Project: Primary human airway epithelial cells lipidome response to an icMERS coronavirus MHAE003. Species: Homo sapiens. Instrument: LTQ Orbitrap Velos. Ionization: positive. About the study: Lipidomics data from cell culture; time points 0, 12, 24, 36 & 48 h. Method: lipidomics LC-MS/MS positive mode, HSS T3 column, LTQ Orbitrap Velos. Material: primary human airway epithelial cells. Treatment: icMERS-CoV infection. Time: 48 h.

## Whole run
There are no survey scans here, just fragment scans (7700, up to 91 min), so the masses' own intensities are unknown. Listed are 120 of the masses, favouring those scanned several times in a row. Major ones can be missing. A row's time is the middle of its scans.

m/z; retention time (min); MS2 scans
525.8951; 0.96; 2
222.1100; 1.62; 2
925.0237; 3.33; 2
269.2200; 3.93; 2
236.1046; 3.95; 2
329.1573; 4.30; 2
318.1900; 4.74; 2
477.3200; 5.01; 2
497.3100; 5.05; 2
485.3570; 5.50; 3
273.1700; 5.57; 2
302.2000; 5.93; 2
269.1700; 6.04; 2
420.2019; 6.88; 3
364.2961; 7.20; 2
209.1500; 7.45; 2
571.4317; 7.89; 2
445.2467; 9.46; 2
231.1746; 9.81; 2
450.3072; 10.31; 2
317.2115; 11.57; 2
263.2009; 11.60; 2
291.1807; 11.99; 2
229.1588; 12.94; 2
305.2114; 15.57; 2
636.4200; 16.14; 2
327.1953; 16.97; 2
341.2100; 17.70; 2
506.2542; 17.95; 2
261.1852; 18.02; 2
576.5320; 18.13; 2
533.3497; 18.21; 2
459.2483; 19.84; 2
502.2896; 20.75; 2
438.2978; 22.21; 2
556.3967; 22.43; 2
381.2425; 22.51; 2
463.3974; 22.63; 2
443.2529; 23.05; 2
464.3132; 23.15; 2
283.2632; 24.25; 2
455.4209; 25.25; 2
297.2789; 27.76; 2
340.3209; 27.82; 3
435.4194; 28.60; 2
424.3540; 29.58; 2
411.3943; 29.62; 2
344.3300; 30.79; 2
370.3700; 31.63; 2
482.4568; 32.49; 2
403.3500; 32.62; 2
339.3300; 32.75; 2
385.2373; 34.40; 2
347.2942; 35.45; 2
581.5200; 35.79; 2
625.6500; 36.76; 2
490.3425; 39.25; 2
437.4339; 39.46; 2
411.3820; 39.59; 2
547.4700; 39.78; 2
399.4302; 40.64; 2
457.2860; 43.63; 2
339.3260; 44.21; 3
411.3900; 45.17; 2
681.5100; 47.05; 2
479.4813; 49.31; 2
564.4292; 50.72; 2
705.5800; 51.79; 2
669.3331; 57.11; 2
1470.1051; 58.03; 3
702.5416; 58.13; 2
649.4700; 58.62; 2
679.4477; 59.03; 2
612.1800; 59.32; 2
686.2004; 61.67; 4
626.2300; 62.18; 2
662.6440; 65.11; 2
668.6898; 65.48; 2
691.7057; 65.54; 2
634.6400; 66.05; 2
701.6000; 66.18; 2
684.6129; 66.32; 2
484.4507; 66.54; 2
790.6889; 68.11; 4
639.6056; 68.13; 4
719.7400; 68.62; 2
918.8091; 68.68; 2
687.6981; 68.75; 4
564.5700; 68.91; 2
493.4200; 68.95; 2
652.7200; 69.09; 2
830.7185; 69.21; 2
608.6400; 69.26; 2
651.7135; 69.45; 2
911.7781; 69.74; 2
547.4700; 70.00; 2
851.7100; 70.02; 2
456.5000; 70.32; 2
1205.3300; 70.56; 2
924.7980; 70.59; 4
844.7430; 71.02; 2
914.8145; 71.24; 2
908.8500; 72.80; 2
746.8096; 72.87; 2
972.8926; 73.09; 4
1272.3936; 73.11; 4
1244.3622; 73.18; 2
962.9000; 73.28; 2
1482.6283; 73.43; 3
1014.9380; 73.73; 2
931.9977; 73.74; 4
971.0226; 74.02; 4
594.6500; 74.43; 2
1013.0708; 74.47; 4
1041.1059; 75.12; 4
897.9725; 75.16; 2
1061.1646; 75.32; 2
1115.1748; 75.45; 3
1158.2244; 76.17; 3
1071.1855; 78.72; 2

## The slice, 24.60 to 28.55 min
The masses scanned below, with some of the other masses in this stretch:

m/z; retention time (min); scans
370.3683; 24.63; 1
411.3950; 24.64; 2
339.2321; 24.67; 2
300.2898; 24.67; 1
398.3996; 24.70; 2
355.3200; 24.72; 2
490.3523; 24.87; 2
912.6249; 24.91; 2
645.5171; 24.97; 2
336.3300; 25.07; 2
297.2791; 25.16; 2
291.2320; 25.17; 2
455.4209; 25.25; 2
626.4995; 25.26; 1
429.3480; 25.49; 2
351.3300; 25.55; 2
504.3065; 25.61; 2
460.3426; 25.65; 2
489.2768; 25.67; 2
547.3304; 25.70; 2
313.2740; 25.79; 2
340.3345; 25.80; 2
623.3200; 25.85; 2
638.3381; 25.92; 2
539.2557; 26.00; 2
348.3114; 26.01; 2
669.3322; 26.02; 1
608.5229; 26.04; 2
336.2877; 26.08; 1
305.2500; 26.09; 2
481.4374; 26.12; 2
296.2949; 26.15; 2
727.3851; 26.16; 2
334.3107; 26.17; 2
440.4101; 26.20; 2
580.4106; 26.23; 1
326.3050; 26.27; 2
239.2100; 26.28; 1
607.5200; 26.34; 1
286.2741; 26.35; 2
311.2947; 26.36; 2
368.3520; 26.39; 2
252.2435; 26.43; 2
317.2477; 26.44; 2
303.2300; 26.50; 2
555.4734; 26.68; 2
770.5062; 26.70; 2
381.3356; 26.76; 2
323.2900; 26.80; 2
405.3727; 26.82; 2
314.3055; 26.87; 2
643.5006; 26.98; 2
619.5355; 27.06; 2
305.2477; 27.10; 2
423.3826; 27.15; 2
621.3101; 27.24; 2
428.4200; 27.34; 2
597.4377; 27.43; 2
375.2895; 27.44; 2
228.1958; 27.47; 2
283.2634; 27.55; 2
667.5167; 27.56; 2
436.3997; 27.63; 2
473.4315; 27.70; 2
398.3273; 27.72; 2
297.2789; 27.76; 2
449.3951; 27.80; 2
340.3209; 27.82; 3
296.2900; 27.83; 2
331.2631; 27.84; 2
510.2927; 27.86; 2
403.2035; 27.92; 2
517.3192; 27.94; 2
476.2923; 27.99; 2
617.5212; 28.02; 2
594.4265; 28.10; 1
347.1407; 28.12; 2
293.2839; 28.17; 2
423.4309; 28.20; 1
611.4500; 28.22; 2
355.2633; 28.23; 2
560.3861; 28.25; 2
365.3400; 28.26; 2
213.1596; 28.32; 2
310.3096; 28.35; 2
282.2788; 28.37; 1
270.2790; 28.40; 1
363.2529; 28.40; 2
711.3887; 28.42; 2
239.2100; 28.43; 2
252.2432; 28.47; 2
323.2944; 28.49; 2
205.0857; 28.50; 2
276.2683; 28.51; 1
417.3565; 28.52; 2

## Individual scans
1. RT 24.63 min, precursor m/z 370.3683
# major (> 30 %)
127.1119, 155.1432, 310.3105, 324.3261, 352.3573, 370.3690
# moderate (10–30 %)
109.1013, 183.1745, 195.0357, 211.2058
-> Best ion formula, uncertain: C23H48NO2+.
Annotated peaks:
370.3690: C23H48NO2+ precursor
352.3573: C23H46NO+ (loss of H2O)
324.3261: C21H42NO+ (loss of C2H6O)
310.3105: C20H40NO+ (loss of C3H8O)
211.2058: C14H27O+
183.1745: C12H23O+
155.1432: C10H19O+
127.1119: C8H15O+
109.1013: C8H13+

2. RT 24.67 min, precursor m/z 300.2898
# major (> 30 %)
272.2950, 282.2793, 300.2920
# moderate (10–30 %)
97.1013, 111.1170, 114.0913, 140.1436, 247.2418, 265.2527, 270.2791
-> C18H38NO2+; most likely C18H37NO2 as [M+H]+. No structure assigned.
Annotated peaks:
300.2920: C18H38NO2+ precursor
282.2793: C18H36NO+ (loss of H2O)
272.2950: C17H38NO+ (loss of CO)
270.2791: C17H36NO+ (loss of CH2O)
265.2527: C18H33O+ (loss of H2O + NH3)
247.2418: C18H31+ (loss of 2 H2O + NH3)
140.1436: C9H18N+
114.0913: C6H12NO+
111.1170: C8H15+
97.1013: C7H13+

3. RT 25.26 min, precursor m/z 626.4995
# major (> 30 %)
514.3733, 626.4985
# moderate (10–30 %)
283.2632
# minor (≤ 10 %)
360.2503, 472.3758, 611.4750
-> Candidate ion formulas, none certain: C36H68NO7+ 0.34.

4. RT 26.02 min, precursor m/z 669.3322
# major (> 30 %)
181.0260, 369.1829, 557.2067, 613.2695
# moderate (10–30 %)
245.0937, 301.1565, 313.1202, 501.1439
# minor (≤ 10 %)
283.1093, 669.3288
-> Candidate ion formulas, none certain: C41H46N2NaO5+ 0.11. Neutral losses: C4H8 to 613.2695.

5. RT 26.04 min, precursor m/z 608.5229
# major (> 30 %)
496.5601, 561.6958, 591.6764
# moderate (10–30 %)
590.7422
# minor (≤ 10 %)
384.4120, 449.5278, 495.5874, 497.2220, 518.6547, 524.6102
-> Reads as inorganic or metal-containing ion. A better scan would help confirm this.

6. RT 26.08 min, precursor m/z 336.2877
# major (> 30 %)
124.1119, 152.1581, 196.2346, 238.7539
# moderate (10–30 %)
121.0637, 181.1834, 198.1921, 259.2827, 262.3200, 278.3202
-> Best ion formula, uncertain: C21H38NO2+. A better scan would help confirm this. Some main peaks are unassigned, so the spectrum may be mixed.

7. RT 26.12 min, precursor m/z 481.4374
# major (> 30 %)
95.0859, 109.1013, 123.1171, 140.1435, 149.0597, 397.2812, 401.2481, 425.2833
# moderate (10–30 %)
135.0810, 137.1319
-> Low-mass fragments fit 140.1435 C9H18N+, 123.1171 C9H15+, 109.1013 C8H13+, 95.0859 C7H11+.

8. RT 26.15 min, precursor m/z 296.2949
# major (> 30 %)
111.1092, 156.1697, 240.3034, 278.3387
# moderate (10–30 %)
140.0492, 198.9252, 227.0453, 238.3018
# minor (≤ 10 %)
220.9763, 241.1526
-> Composition C19H38NO+; not identified further. A better scan would help confirm this. Some main peaks are unassigned, so the spectrum may be mixed.

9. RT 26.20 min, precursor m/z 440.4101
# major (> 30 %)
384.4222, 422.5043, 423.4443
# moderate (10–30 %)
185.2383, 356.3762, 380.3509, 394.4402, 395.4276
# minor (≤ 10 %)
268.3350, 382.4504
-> Best ion formula, uncertain: C27H54NO3+. A better scan would help confirm this.

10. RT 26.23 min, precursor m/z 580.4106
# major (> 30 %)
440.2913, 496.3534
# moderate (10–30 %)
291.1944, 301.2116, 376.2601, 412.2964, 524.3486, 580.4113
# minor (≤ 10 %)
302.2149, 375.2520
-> Best ion formula, uncertain: C35H54N3O4+.
Annotated peaks:
580.4113: C35H54N3O4+ precursor
524.3486: C31H46N3O4+ (loss of C4H8)
496.3534: C30H46N3O3+ (loss of C5H8O)
440.2913: C26H38N3O3+
412.2964: C25H38N3O2+
376.2601: C21H34N3O3+
375.2520: C23H35O4+
301.2116: C15H29N2O4+

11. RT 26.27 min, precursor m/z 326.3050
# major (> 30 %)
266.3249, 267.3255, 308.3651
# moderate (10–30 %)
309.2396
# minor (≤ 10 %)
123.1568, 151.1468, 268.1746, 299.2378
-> Composition C20H40NO2+; not identified further. Some main peaks are unassigned, so the spectrum may be mixed.

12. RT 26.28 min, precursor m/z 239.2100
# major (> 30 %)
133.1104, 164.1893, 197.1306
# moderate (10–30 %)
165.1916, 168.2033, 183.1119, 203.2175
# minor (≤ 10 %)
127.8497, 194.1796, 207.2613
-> Best ion formula, uncertain: C14H27N2O+. A better scan would help confirm this. Some main peaks are unassigned, so the spectrum may be mixed.

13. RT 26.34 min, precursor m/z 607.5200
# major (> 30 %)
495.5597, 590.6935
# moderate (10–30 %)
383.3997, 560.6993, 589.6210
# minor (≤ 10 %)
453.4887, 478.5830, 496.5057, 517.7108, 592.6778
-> Reads as inorganic or metal-containing ion.

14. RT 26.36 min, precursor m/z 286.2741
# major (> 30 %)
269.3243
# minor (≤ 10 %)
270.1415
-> Composition C17H36NO2+; not identified further. Some main peaks are unassigned, so the spectrum may be mixed.

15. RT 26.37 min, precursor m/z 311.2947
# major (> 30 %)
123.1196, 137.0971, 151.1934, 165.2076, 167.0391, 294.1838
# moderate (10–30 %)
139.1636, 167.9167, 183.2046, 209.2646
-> Composition C20H39O2+; not identified further. A better scan would help confirm this. Some main peaks are unassigned, so the spectrum may be mixed.

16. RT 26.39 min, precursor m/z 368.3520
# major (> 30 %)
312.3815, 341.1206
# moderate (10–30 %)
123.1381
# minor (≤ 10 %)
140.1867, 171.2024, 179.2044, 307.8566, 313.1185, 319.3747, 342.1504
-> Best ion formula, uncertain: C23H46NO2+. A better scan would help confirm this. Some main peaks are unassigned, so the spectrum may be mixed.

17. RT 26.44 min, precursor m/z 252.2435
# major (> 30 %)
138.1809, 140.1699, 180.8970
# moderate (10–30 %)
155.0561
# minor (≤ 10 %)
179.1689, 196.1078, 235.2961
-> Composition C15H30N3+; not identified further. A better scan would help confirm this. Some main peaks are unassigned, so the spectrum may be mixed.

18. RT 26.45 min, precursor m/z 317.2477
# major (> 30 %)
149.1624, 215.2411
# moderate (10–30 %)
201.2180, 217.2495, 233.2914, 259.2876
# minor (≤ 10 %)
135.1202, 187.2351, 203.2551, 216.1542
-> Composition C21H33O2+; not identified further. A better scan would help confirm this. Some main peaks are unassigned, so the spectrum may be mixed.

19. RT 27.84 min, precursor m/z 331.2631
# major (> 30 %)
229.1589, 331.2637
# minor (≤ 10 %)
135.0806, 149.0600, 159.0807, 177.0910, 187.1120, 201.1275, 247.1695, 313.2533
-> Composition C22H35O2+; not identified further.
Annotated peaks:
331.2637: C22H35O2+ precursor
247.1695: C16H23O2+ (loss of C6H12)
229.1589: C16H21O+
201.1275: C14H17O+
187.1120: C13H15O+
177.0910: C11H13O2+
159.0807: C11H11O+
149.0600: C9H9O2+
135.0806: C9H11O+

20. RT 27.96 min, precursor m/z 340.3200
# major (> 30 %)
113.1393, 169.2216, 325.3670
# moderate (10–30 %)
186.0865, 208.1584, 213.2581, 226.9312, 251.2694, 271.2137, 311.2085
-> Composition C21H42NO2+; not identified further. A better scan would help confirm this. Some main peaks are unassigned, so the spectrum may be mixed.

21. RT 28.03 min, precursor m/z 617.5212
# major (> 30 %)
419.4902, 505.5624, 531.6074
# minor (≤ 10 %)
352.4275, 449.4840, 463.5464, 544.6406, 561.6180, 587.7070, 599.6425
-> Reads as inorganic or metal-containing ion. A better scan would help confirm this.

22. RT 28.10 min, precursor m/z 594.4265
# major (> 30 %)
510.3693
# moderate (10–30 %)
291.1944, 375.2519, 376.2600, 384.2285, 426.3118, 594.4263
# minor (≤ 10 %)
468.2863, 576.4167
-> Candidate ion formulas, none certain: C34H61NO5P+ 0.45; C36H56N3O4+ 0.08.

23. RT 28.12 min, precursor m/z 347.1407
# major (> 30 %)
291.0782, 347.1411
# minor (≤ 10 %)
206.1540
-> Best ion formula, uncertain: C19H24O4P+. May be an in-source fragment.
Annotated peaks:
347.1411: C19H24O4P+ precursor
291.0782: C15H16O4P+ (loss of C4H8)

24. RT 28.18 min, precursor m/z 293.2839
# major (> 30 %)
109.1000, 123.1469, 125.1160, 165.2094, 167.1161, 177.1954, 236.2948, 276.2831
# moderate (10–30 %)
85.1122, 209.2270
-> Composition C20H37O+; not identified further. A better scan would help confirm this. Some main peaks are unassigned, so the spectrum may be mixed.

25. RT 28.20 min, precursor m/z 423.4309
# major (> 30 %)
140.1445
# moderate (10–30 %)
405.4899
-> Composition C27H55N2O+; not identified further.
Candidates for C27H54N2O [M+H]+, with the chance of each:
N-(2,2,6,6-tetramethylpiperidin-4-yl)octadecanamide, CCCCCCCCCCCCCCCCCC(=O)NC1CC(C)(C)NC(C)(C)C1: 0.27
none of these: 0.73
Annotated peaks:
140.1445: C9H18N+

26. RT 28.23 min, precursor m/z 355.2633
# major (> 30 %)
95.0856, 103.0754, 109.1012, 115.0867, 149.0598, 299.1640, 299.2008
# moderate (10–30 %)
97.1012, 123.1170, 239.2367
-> Best ion formula, uncertain: C24H35O2+.
Annotated peaks:
299.2008: C20H27O2+ (loss of C4H8)
239.2367: C16H31O+
149.0598: C9H9O2+
123.1170: C9H15+
109.1012: C8H13+
103.0754: C5H11O2+
97.1012: C7H13+
95.0856: C7H11+

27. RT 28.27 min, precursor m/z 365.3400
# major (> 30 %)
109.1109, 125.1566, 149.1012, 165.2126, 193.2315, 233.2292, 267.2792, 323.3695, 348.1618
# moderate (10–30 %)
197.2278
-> Composition C24H45O2+; not identified further. A better scan would help confirm this. Some main peaks are unassigned, so the spectrum may be mixed.

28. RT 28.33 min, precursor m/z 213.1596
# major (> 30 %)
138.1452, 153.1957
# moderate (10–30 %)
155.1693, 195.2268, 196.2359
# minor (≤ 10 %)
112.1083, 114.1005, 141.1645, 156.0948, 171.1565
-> Composition C11H21N2O2+; not identified further. A better scan would help confirm this. Some main peaks are unassigned, so the spectrum may be mixed.

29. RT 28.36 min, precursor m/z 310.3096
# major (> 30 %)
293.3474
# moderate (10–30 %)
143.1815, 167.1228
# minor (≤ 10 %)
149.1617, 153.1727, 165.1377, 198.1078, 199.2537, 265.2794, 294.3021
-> Best ion formula, uncertain: C20H40NO+. A better scan would help confirm this. Some main peaks are unassigned, so the spectrum may be mixed.

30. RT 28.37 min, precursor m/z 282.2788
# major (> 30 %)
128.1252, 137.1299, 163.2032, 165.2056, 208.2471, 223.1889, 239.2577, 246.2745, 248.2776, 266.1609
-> Best ion formula, uncertain: C18H36NO+. Some main peaks are unassigned, so the spectrum may be mixed.

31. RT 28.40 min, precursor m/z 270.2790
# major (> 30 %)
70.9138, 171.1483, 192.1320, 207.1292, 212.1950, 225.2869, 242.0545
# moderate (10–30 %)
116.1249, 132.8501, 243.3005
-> Best ion formula, uncertain: C17H36NO+. A better scan would help confirm this.

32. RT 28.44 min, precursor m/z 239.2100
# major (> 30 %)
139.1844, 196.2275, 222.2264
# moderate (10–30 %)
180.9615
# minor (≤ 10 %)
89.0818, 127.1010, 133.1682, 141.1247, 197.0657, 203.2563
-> Composition C14H27N2O+; not identified further. A better scan would help confirm this. Some main peaks are unassigned, so the spectrum may be mixed.

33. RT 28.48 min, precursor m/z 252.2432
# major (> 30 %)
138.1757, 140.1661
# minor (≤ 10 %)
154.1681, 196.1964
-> Composition C15H30N3+; not identified further. A better scan would help confirm this. Some main peaks are unassigned, so the spectrum may be mixed.

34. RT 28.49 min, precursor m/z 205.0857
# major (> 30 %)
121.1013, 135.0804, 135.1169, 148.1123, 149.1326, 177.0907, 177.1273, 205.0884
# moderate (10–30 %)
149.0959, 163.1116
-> Composition C12H13O3+; not identified further.

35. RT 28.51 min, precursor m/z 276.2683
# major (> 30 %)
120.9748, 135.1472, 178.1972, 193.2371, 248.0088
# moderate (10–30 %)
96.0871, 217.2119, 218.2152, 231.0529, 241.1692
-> Best ion formula, uncertain: C19H34N+. A better scan would help confirm this. Some main peaks are unassigned, so the spectrum may be mixed.

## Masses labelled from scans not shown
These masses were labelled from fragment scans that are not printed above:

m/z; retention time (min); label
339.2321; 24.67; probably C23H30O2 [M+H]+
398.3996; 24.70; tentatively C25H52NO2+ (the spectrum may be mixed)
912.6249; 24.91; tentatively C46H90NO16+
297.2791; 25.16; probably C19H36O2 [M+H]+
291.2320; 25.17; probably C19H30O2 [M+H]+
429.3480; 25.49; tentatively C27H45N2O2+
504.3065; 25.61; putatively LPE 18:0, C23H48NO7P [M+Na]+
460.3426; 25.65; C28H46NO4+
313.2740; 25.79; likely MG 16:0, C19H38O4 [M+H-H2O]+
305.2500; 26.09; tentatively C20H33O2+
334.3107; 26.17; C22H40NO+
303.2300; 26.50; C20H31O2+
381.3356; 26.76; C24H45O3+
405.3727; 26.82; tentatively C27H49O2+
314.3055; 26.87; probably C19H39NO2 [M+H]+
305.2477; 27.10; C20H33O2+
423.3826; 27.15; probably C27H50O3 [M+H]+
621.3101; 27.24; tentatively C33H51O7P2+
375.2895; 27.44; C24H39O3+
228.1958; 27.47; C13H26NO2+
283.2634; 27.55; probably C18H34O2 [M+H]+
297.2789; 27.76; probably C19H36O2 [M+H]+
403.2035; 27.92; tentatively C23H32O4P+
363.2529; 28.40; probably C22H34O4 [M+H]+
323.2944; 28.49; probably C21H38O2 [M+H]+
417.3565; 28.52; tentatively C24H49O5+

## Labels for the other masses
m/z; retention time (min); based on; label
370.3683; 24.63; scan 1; tentatively C23H48NO2+
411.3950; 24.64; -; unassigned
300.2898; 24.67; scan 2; probably C18H37NO2 [M+H]+
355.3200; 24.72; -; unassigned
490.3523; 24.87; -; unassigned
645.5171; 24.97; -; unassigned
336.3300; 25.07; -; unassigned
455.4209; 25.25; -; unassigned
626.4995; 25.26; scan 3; unassigned
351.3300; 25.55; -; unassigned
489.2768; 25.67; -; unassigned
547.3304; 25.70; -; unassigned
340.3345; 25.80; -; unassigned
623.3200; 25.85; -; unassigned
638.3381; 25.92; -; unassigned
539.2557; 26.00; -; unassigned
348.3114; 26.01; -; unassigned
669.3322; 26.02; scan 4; unassigned
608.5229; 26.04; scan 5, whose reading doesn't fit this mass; unassigned
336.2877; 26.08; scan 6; tentatively C21H38NO2+ (the spectrum may be mixed)
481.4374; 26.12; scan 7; unassigned
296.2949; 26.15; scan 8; probably C19H38NO+ (the spectrum may be mixed)
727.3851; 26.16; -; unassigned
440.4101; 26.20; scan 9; tentatively C27H54NO3+
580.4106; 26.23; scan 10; tentatively C35H54N3O4+
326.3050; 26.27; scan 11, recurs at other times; probably C20H40NO2+ (the spectrum may be mixed) (perhaps background, or a peak's tail)
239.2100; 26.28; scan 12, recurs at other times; tentatively C14H27N2O+ (the spectrum may be mixed) (perhaps background, or a peak's tail)
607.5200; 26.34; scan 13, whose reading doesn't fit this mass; unassigned
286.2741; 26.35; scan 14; probably C17H36NO2+ (the spectrum may be mixed)
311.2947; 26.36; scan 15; probably C20H39O2+ (the spectrum may be mixed)
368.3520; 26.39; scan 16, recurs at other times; tentatively C23H46NO2+ (the spectrum may be mixed) (perhaps background, or a peak's tail)
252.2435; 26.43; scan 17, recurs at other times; probably C15H30N3+ (the spectrum may be mixed) (perhaps background, or a peak's tail)
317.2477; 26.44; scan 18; probably C21H33O2+ (the spectrum may be mixed)
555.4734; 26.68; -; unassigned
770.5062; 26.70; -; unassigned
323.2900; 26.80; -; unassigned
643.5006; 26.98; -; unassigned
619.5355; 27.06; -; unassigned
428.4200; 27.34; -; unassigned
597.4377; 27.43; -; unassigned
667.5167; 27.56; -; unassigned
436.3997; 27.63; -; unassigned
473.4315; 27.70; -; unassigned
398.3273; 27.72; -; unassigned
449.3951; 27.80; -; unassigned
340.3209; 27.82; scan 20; probably C21H42NO2+ (the spectrum may be mixed)
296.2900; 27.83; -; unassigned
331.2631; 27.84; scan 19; C22H35O2+
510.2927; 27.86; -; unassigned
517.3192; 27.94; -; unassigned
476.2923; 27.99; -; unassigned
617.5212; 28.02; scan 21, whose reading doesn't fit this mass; unassigned
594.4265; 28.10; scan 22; unassigned
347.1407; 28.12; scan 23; tentatively C19H24O4P+
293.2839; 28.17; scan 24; probably C20H37O+ (the spectrum may be mixed)
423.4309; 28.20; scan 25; C27H55N2O+
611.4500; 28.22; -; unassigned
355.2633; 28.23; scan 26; tentatively C24H35O2+
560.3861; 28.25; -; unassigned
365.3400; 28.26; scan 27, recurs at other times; probably C24H45O2+ (the spectrum may be mixed) (perhaps background, or a peak's tail)
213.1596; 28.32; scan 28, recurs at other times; probably C11H21N2O2+ (the spectrum may be mixed) (perhaps background, or a peak's tail)
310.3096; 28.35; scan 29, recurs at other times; tentatively C20H40NO+ (the spectrum may be mixed) (perhaps background, or a peak's tail)
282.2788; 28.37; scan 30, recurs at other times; tentatively C18H36NO+ (the spectrum may be mixed) (perhaps background, or a peak's tail)
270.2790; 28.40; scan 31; tentatively C17H36NO+
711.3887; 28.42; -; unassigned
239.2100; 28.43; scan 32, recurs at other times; probably C14H27N2O+ (the spectrum may be mixed) (perhaps background, or a peak's tail)
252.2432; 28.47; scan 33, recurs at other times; probably C15H30N3+ (the spectrum may be mixed) (perhaps background, or a peak's tail)
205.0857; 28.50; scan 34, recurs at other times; probably C12H13O3+ (perhaps background, or a peak's tail)
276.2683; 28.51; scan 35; tentatively C19H34N+ (the spectrum may be mixed)